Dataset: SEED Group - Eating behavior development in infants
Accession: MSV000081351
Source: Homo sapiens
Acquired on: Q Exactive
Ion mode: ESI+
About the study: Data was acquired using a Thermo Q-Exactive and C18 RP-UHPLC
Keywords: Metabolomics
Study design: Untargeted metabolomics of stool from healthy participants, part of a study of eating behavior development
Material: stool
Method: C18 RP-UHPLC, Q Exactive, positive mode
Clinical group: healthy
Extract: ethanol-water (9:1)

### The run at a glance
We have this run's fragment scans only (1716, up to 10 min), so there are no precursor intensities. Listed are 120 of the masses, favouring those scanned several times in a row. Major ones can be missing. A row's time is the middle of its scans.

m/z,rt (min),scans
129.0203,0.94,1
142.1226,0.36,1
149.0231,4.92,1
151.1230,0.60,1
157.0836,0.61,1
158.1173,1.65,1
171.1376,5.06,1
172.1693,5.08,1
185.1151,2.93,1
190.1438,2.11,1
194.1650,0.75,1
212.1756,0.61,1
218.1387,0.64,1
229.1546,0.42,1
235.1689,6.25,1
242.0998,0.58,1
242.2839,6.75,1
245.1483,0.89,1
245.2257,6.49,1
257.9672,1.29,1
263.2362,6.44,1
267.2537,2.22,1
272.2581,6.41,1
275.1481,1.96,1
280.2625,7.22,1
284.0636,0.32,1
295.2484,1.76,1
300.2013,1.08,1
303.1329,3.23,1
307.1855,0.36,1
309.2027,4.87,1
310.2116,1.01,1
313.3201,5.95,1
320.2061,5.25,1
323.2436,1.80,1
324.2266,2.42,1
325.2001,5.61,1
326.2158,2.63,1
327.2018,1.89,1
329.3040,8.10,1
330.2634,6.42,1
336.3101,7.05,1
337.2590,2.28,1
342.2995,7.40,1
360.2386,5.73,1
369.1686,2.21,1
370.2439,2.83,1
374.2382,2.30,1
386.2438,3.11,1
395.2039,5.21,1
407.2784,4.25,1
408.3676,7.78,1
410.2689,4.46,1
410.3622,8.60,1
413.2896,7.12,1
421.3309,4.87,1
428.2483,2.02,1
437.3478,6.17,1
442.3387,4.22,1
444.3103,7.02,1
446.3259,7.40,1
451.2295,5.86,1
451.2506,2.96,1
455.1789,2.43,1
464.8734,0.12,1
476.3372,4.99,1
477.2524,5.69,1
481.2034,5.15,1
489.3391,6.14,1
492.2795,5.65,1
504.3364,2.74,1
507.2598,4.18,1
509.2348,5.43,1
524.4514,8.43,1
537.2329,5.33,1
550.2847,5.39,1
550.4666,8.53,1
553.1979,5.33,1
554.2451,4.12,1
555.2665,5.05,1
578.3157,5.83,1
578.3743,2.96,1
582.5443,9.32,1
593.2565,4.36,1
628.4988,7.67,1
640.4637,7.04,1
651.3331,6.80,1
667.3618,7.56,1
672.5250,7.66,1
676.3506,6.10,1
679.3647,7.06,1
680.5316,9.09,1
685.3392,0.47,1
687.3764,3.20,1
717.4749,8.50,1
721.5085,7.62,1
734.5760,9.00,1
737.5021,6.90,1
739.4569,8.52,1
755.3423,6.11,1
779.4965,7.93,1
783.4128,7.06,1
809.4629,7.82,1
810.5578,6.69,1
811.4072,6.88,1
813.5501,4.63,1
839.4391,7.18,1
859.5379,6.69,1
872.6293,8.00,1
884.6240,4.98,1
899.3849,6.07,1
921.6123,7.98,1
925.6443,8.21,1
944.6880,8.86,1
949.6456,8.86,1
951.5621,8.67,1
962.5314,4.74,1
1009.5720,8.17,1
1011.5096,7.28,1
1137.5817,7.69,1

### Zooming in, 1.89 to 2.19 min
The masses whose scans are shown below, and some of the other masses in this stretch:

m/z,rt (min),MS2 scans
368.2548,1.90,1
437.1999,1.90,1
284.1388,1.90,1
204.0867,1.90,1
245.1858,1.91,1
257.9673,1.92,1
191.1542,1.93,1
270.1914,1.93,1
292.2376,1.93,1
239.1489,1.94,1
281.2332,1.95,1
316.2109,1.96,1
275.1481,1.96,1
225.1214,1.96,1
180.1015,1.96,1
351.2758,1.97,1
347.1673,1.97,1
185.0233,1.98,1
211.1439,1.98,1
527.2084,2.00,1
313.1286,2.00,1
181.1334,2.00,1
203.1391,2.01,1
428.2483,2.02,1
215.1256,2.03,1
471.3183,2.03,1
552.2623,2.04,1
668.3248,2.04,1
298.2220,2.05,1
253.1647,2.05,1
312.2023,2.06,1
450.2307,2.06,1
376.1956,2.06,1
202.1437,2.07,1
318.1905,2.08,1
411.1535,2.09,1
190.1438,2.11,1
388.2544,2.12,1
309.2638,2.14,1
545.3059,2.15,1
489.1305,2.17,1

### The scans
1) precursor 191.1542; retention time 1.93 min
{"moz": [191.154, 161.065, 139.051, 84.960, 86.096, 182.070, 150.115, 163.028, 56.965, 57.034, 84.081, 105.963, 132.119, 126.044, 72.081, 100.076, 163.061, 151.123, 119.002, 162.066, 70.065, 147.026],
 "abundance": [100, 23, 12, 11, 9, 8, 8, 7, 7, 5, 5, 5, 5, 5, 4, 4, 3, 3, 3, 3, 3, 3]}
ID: Low-mass fragments fit 151.123 C9H15N2+, 86.096 C5H12N+, 84.081 C5H10N+, 72.081 C4H10N+, 70.065 C4H8N+. Often a marker: 86.096 (leucine or isoleucine immonium), 84.081 (lysine or pipecolate immonium); isomers are possible.

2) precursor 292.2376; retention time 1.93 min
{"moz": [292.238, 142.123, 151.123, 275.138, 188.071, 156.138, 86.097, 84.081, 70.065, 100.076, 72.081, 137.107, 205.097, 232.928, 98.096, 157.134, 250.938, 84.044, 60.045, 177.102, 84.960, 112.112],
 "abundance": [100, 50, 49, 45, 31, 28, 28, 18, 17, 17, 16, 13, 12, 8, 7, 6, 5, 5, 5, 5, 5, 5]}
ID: Low-mass fragments fit 157.134 C8H17N2O+, 156.138 C9H18NO+, 151.123 C9H15N2+, 142.123 C8H16NO+, 137.107 C8H13N2+, 112.112 C7H14N+, 100.076 C5H10NO+, 98.096 C6H12N+, 86.097 C5H12N+, 84.081 C5H10N+, 84.044 C4H6NO+, 72.081 C4H10N+, 70.065 C4H8N+, 60.045 C2H6NO+. Often a marker: 86.097 (leucine or isoleucine immonium), 84.081 (lysine or pipecolate immonium), 70.065 (proline immonium); isomers are possible.

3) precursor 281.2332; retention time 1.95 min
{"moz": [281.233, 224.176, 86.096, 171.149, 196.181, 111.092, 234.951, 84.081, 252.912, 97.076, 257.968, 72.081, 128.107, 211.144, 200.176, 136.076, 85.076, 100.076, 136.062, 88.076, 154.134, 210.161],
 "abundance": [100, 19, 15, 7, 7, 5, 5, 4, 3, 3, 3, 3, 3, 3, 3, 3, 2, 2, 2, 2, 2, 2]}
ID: Low-mass fragments fit 171.149 C9H19N2O+, 154.134 C8H16N3+, 136.076 C8H10NO+, 111.092 C6H11N2+, 100.076 C5H10NO+, 97.076 C5H9N2+, 88.076 C4H10NO+, 86.096 C5H12N+, 85.076 C4H9N2+, 84.081 C5H10N+, 72.081 C4H10N+. Often a marker: 86.096 (leucine or isoleucine immonium), 84.081 (lysine or pipecolate immonium); isomers are possible. Formula candidates: C15H29N4O+, score 0.15.

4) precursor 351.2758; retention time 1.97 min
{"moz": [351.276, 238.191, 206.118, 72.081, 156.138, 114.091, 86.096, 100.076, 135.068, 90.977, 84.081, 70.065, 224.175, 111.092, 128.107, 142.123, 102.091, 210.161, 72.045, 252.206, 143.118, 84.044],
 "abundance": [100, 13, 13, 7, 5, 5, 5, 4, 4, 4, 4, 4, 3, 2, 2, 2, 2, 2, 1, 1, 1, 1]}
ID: Low-mass fragments fit 156.138 C9H18NO+, 142.123 C8H16NO+, 114.091 C6H12NO+, 111.092 C6H11N2+, 102.091 C5H12NO+, 100.076 C5H10NO+, 86.096 C5H12N+, 84.081 C5H10N+, 84.044 C4H6NO+, 72.081 C4H10N+, 72.045 C3H6NO+, 70.065 C4H8N+. Often a marker: 86.096 (leucine or isoleucine immonium), 84.081 (lysine or pipecolate immonium), 70.065 (proline immonium); isomers are possible.

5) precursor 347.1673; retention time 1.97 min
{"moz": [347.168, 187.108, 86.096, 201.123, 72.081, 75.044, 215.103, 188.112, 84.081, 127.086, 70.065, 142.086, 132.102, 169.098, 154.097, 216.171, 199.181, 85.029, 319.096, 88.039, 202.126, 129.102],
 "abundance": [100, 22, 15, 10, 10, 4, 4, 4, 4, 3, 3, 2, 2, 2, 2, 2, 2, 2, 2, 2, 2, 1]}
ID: Low-mass fragments fit 154.097 C7H12N3O+, 142.086 C7H12NO2+, 132.102 C6H14NO2+, 88.039 C3H6NO2+, 86.096 C5H12N+, 85.029 C4H5O2+, 84.081 C5H10N+, 75.044 C3H7O2+, 72.081 C4H10N+, 70.065 C4H8N+. Often a marker: 86.096 (leucine or isoleucine immonium), 84.081 (lysine or pipecolate immonium); isomers are possible. Formula candidates: C12H23N6O6+, score 0.11.

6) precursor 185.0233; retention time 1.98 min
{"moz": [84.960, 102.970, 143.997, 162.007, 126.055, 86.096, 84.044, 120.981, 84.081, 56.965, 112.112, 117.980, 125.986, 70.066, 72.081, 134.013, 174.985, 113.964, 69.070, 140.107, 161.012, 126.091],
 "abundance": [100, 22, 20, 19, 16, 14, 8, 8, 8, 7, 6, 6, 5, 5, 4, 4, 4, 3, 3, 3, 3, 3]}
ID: Likely calcium adduct ion: CaC5H9N2O3+.

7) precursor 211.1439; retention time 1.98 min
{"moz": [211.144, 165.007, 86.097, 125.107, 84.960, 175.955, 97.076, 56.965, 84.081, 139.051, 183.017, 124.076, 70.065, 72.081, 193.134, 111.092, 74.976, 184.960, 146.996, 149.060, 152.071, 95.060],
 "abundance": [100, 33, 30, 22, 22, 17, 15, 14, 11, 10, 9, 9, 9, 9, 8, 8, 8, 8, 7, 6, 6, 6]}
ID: The ion is C11H19N2O2+.
Fragment ions: m/z 70.065 C4H8N+; m/z 72.081 C4H10N+; m/z 84.081 C5H10N+; m/z 86.097 C5H12N+; m/z 95.060 C5H7N2+; m/z 97.076 C5H9N2+; m/z 111.092 C6H11N2+; m/z 124.076 C7H10NO+ (C4H9NO lost); m/z 125.107 C7H13N2+ (C4H6O2 lost); m/z 152.071 C8H10NO2+ (C3H9N lost); m/z 193.134 C11H17N2O+ (H2O lost); m/z 211.144 precursor

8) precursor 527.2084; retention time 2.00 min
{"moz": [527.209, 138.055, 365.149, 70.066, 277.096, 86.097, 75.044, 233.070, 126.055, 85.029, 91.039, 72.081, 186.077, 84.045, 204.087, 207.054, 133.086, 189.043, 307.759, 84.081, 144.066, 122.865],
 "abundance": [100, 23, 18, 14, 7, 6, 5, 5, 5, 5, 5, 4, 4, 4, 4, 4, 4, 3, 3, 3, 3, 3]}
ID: Tentative composition C20H35N2O14+. This scan alone may not settle the call.
Ranked candidates for C20H34N2O14 [M+H]+: CC(=O)NC1C(OC2C(CO)OC(C=O)C2O)OC(CO)C(OC2OC(CO)C(O)C(O)C2N)C1O: 18%; CC(=O)NC1C(OC2C(CO)OC(OC3C(CO)OC(C=O)C3O)C(N)C2O)OC(CO)C(O)C1O: 11%; none of these: 71%
Fragment ions: m/z 70.066 C4H8N+; m/z 72.081 C4H10N+; m/z 75.044 C3H7O2+; m/z 84.045 C4H6NO+; m/z 84.081 C5H10N+; m/z 85.029 C4H5O2+; m/z 86.097 C5H12N+; m/z 91.039 C3H7O3+; m/z 126.055 C6H8NO2+; m/z 138.055 C7H8NO2+; m/z 144.066 C6H10NO3+; m/z 186.077 C8H12NO4+; m/z 204.087 C8H14NO5+; m/z 233.070 C15H9N2O+; m/z 277.096 C17H13N2O2+; m/z 365.149 C18H23NO7+•; m/z 527.209 precursor

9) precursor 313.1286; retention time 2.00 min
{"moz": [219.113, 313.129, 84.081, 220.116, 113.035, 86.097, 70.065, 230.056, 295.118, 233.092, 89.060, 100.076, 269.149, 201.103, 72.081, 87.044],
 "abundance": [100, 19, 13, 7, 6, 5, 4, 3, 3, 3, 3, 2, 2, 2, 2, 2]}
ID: Formula candidates: C16H17N4O3+, score 0.90. The first would be C16H16N4O3 as [M+H]+. Assuming C16H17N4O3+: fragment formulas: 219.113 C12H15N2O2+, 113.035 C4H5N2O2+, 84.081 C5H10N+.

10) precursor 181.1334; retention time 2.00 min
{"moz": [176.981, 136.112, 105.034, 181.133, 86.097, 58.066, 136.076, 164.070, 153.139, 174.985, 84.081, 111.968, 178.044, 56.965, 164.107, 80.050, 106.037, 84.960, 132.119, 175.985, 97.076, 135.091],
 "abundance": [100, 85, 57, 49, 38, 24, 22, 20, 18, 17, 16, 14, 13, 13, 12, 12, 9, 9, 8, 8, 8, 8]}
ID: The ion is C10H17N2O+.

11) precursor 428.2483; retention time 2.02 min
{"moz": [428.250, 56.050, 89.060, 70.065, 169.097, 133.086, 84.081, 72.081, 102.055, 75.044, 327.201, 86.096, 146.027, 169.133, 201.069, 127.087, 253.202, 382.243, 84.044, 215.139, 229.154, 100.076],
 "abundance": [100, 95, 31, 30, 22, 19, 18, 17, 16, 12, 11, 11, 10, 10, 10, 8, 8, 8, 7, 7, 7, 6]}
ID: Ion C19H34N5O6+, likely [M+H]+ of C19H33N5O6; structure open. This scan alone may not settle the call.
Ranked candidates for C19H33N5O6 [M+H]+: CC(C)C(NC(=O)C1CCCN1C(=O)C(NC(=O)C(N)CC(N)=O)C(C)C)C(=O)O (in silico): 6%; CC(N)C(=O)NC(C)C(=O)NC(C)C(=O)N1CCCC1C(=O)NC(C(=O)O)C(C)C: 4%; none of these: 90%
Fragment ions: m/z 56.050 C3H6N+; m/z 70.065 C4H8N+; m/z 72.081 C4H10N+; m/z 75.044 C3H7O2+; m/z 84.044 C4H6NO+; m/z 84.081 C5H10N+; m/z 86.096 C5H12N+; m/z 89.060 C4H9O2+; m/z 100.076 C5H10NO+; m/z 102.055 C4H8NO2+; m/z 127.087 C6H11N2O+; m/z 169.097 C8H13N2O2+; m/z 169.133 C9H17N2O+; m/z 201.069 C16H9+; m/z 215.139 C10H19N2O3+; m/z 229.154 C11H21N2O3+; m/z 253.202 C13H25N4O+; m/z 327.201 C15H27N4O4+; m/z 382.243 C18H32N5O4+ (CH2O2 lost); m/z 428.250 precursor

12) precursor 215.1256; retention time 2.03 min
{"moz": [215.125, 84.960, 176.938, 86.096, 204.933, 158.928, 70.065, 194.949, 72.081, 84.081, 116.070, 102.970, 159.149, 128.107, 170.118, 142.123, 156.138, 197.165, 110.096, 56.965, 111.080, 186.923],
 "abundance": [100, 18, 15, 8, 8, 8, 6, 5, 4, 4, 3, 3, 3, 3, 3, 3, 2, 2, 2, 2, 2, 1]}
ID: Reads as inorganic or metal-containing ion. This scan alone may not settle the call.

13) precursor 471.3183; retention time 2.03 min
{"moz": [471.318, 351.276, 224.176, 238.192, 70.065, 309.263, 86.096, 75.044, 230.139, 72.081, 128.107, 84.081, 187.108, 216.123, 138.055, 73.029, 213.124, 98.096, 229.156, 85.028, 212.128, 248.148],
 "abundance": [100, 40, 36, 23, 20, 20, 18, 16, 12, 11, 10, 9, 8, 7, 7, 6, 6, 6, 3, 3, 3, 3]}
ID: Low-mass fragments fit 138.055 C7H8NO2+, 128.107 C7H14NO+, 98.096 C6H12N+, 86.096 C5H12N+, 85.028 C4H5O2+, 84.081 C5H10N+, 75.044 C3H7O2+, 73.029 C3H5O2+, 72.081 C4H10N+, 70.065 C4H8N+. Often a marker: 86.096 (leucine or isoleucine immonium), 84.081 (lysine or pipecolate immonium), 70.065 (proline immonium); isomers are possible.

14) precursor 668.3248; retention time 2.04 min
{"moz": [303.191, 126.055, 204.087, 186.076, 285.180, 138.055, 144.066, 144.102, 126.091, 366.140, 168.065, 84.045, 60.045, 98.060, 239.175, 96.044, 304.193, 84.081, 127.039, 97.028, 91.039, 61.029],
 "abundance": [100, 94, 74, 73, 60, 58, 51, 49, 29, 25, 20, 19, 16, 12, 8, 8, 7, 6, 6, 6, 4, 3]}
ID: Low-mass fragments fit 144.102 C7H14NO2+, 144.066 C6H10NO3+, 138.055 C7H8NO2+, 127.039 C6H7O3+, 126.091 C7H12NO+, 126.055 C6H8NO2+, 98.060 C5H8NO+, 97.028 C5H5O2+, 96.044 C5H6NO+, 84.081 C5H10N+, 84.045 C4H6NO+, 60.045 C2H6NO+. Often a marker: 84.045 (glutamate or glutamine fragment); isomers are possible.

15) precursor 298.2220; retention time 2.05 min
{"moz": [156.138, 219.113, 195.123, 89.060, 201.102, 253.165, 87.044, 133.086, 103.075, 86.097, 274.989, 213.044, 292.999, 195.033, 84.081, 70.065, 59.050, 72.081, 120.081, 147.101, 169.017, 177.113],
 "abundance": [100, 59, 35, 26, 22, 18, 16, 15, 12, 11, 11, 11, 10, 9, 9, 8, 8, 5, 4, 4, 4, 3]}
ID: Neutral losses: C2H7N to 253.165. Low-mass fragments fit 156.138 C9H18NO+, 89.060 C4H9O2+, 87.044 C4H7O2+, 86.097 C5H12N+, 84.081 C5H10N+, 70.065 C4H8N+, 59.050 C3H7O+. Often a marker: 89.060 (polyethylene glycol unit); isomers are possible.

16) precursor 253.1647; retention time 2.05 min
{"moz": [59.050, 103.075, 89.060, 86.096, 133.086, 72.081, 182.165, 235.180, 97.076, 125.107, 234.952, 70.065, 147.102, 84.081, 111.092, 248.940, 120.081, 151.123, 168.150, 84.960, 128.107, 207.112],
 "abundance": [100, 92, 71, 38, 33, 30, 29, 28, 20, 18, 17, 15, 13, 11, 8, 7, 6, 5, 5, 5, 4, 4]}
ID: Low-mass fragments fit 151.123 C9H15N2+, 147.102 C7H15O3+, 125.107 C7H13N2+, 120.081 C8H10N+, 111.092 C6H11N2+, 103.075 C5H11O2+, 97.076 C5H9N2+, 89.060 C4H9O2+, 86.096 C5H12N+, 84.081 C5H10N+, 72.081 C4H10N+, 70.065 C4H8N+, 59.050 C3H7O+. Often a marker: 89.060 (polyethylene glycol unit), 86.096 (leucine or isoleucine immonium); isomers are possible.

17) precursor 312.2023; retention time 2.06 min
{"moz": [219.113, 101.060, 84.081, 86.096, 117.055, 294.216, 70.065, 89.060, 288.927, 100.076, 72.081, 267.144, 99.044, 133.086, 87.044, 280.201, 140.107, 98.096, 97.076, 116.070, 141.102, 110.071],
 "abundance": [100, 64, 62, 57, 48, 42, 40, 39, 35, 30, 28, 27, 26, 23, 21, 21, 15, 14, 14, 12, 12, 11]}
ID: Neutral losses: C2H7N to 267.144. Low-mass fragments fit 141.102 C7H13N2O+, 101.060 C5H9O2+, 100.076 C5H10NO+, 98.096 C6H12N+, 97.076 C5H9N2+, 89.060 C4H9O2+, 87.044 C4H7O2+, 86.096 C5H12N+, 84.081 C5H10N+, 72.081 C4H10N+, 70.065 C4H8N+. Often a marker: 89.060 (polyethylene glycol unit), 86.096 (leucine or isoleucine immonium), 84.081 (lysine or pipecolate immonium); isomers are possible. Formula candidates: C14H26N5O3+, score 0.18.

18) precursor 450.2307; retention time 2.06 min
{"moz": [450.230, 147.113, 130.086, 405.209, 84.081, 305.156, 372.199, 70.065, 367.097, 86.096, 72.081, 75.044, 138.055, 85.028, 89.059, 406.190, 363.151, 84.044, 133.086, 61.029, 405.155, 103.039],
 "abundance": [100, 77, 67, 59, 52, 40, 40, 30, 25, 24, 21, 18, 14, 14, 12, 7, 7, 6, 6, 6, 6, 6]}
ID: Comes out with scan 11, and together they fit one molecule, C19H33N5O6, as [M+H]+ there and [M+Na]+ here. The ion is then C19H33N5NaO6+.
Fragment ions: m/z 61.029 C2H5O2+; m/z 70.065 C4H8N+; m/z 72.081 C4H10N+; m/z 75.044 C3H7O2+; m/z 84.044 C4H6NO+; m/z 84.081 C5H10N+; m/z 85.028 C4H5O2+; m/z 86.096 C5H12N+; m/z 89.059 C4H9O2+; m/z 103.039 C4H7O3+; m/z 130.086 C6H12NO2+; m/z 138.055 C7H8NO2+; m/z 147.113 C6H15N2O2+; m/z 372.199 C17H27N5NaO3+ (C2H6O3 lost); m/z 405.209 C18H30N4NaO5+ (CH3NO lost); m/z 450.230 precursor

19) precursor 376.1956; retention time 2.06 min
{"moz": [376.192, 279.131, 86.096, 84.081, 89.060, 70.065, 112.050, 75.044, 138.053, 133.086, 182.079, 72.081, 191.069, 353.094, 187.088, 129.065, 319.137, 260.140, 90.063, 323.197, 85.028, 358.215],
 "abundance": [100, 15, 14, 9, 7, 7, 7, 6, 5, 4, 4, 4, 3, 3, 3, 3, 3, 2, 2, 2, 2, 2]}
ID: Low-mass fragments fit 129.065 C5H9N2O2+, 112.050 C4H6N3O+, 89.060 C4H9O2+, 86.096 C5H12N+, 85.028 C4H5O2+, 84.081 C5H10N+, 75.044 C3H7O2+, 72.081 C4H10N+, 70.065 C4H8N+. Often a marker: 89.060 (polyethylene glycol unit), 86.096 (leucine or isoleucine immonium), 84.081 (lysine or pipecolate immonium); isomers are possible.

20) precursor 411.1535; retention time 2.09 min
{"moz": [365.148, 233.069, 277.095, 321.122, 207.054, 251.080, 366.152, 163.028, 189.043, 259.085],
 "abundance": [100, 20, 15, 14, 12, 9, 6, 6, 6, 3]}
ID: Neutral losses: CH2O2 to 365.148. Formula candidates: C14H27N4O8S+, score 0.16.

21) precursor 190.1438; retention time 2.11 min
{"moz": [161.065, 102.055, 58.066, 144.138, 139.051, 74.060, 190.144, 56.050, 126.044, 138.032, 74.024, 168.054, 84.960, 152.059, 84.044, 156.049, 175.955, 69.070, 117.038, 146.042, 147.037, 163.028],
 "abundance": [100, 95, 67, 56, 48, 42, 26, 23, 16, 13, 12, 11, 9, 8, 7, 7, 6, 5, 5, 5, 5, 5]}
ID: Ion C9H20NO3+, likely [M+H]+ of C9H19NO3; structure open. Likely class: Carboxylic acids and derivatives.
Fragment ions: m/z 56.050 C3H6N+; m/z 58.066 C3H8N+; m/z 69.070 C5H9+; m/z 74.024 C2H4NO2+; m/z 74.060 C3H8NO+; m/z 84.044 C4H6NO+; m/z 102.055 C4H8NO2+ (C5H12O lost); m/z 144.138 C8H18NO+ (CH2O2 lost); m/z 190.144 precursor

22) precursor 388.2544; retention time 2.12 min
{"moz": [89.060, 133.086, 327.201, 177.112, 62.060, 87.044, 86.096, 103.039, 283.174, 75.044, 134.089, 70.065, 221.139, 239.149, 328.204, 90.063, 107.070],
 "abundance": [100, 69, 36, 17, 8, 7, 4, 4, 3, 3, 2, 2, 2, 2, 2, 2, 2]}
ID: Likely Octaethylene glycol, OCCOCCOCCOCCOCCOCCOCCOCCO (C16H34O9, [M+NH4]+). Likely class: Organooxygen compounds.
Ranked candidates for C16H34O9 [M+NH4]+: Octaethylene glycol, OCCOCCOCCOCCOCCOCCOCCOCCO: 88%; none of these: 12%
Fragment ions: m/z 87.044 C4H7O2+; m/z 89.060 C4H9O2+; m/z 177.112 C8H17O4+; m/z 327.201 C14H31O8+ (C2H7NO lost)

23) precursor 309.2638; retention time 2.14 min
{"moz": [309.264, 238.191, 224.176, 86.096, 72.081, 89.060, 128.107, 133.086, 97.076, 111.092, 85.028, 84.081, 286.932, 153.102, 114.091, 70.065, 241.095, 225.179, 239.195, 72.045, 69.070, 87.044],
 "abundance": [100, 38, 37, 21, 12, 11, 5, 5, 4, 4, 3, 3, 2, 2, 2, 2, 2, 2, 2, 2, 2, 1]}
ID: Low-mass fragments fit 128.107 C7H14NO+, 114.091 C6H12NO+, 111.092 C6H11N2+, 97.076 C5H9N2+, 89.060 C4H9O2+, 86.096 C5H12N+, 85.028 C4H5O2+, 84.081 C5H10N+, 72.081 C4H10N+, 70.065 C4H8N+. Often a marker: 89.060 (polyethylene glycol unit), 86.096 (leucine or isoleucine immonium); isomers are possible.

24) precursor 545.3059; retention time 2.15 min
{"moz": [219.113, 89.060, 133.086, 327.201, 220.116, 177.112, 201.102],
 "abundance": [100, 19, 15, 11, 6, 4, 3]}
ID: Formula candidates: C26H45N2O10+, score 0.62. Assuming C26H45N2O10+: assigned product ions: 327.201 C14H31O8+, 219.113 C12H15N2O2+, 89.060 C4H9O2+.

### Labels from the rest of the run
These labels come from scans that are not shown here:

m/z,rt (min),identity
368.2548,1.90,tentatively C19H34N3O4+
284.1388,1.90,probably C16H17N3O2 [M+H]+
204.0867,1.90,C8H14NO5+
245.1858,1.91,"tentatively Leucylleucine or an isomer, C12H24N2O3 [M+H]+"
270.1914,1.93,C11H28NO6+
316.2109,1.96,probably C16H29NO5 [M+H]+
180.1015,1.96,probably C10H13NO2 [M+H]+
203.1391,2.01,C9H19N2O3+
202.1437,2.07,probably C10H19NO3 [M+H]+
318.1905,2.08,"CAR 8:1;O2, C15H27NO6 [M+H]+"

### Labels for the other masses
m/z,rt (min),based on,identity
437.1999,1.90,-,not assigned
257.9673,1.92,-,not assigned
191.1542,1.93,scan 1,not assigned
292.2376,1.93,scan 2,not assigned
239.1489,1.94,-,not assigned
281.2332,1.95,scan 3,not assigned
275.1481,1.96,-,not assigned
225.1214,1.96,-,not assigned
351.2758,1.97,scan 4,not assigned
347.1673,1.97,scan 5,not assigned
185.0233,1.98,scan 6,probably a calcium adduct ion
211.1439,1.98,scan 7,C11H19N2O2+
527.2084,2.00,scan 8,tentatively C20H35N2O14+
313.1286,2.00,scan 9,not assigned
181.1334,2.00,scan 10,probably C10H17N2O+
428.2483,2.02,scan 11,probably C19H33N5O6 [M+H]+
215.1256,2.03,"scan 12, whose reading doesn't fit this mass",not assigned
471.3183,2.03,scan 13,not assigned
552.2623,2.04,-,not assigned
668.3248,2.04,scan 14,not assigned
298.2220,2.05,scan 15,not assigned
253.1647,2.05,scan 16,not assigned
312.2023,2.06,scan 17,not assigned
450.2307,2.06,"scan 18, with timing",probably [M+Na]+ of the molecule that gives 428.2483 (C19H33N5O6)
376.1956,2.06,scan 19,not assigned
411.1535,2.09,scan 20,not assigned
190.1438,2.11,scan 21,probably C9H19NO3 [M+H]+
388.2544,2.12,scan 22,"likely Octaethylene glycol, C16H34O9 [M+NH4]+, usually a lab contaminant"
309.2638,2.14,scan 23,not assigned
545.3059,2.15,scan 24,not assigned
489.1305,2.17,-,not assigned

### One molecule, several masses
- At 2.02 min, 2 masses probably come from one molecule, C19H33N5O6: 428.2483 [M+H]+ and 450.2307 [M+Na]+.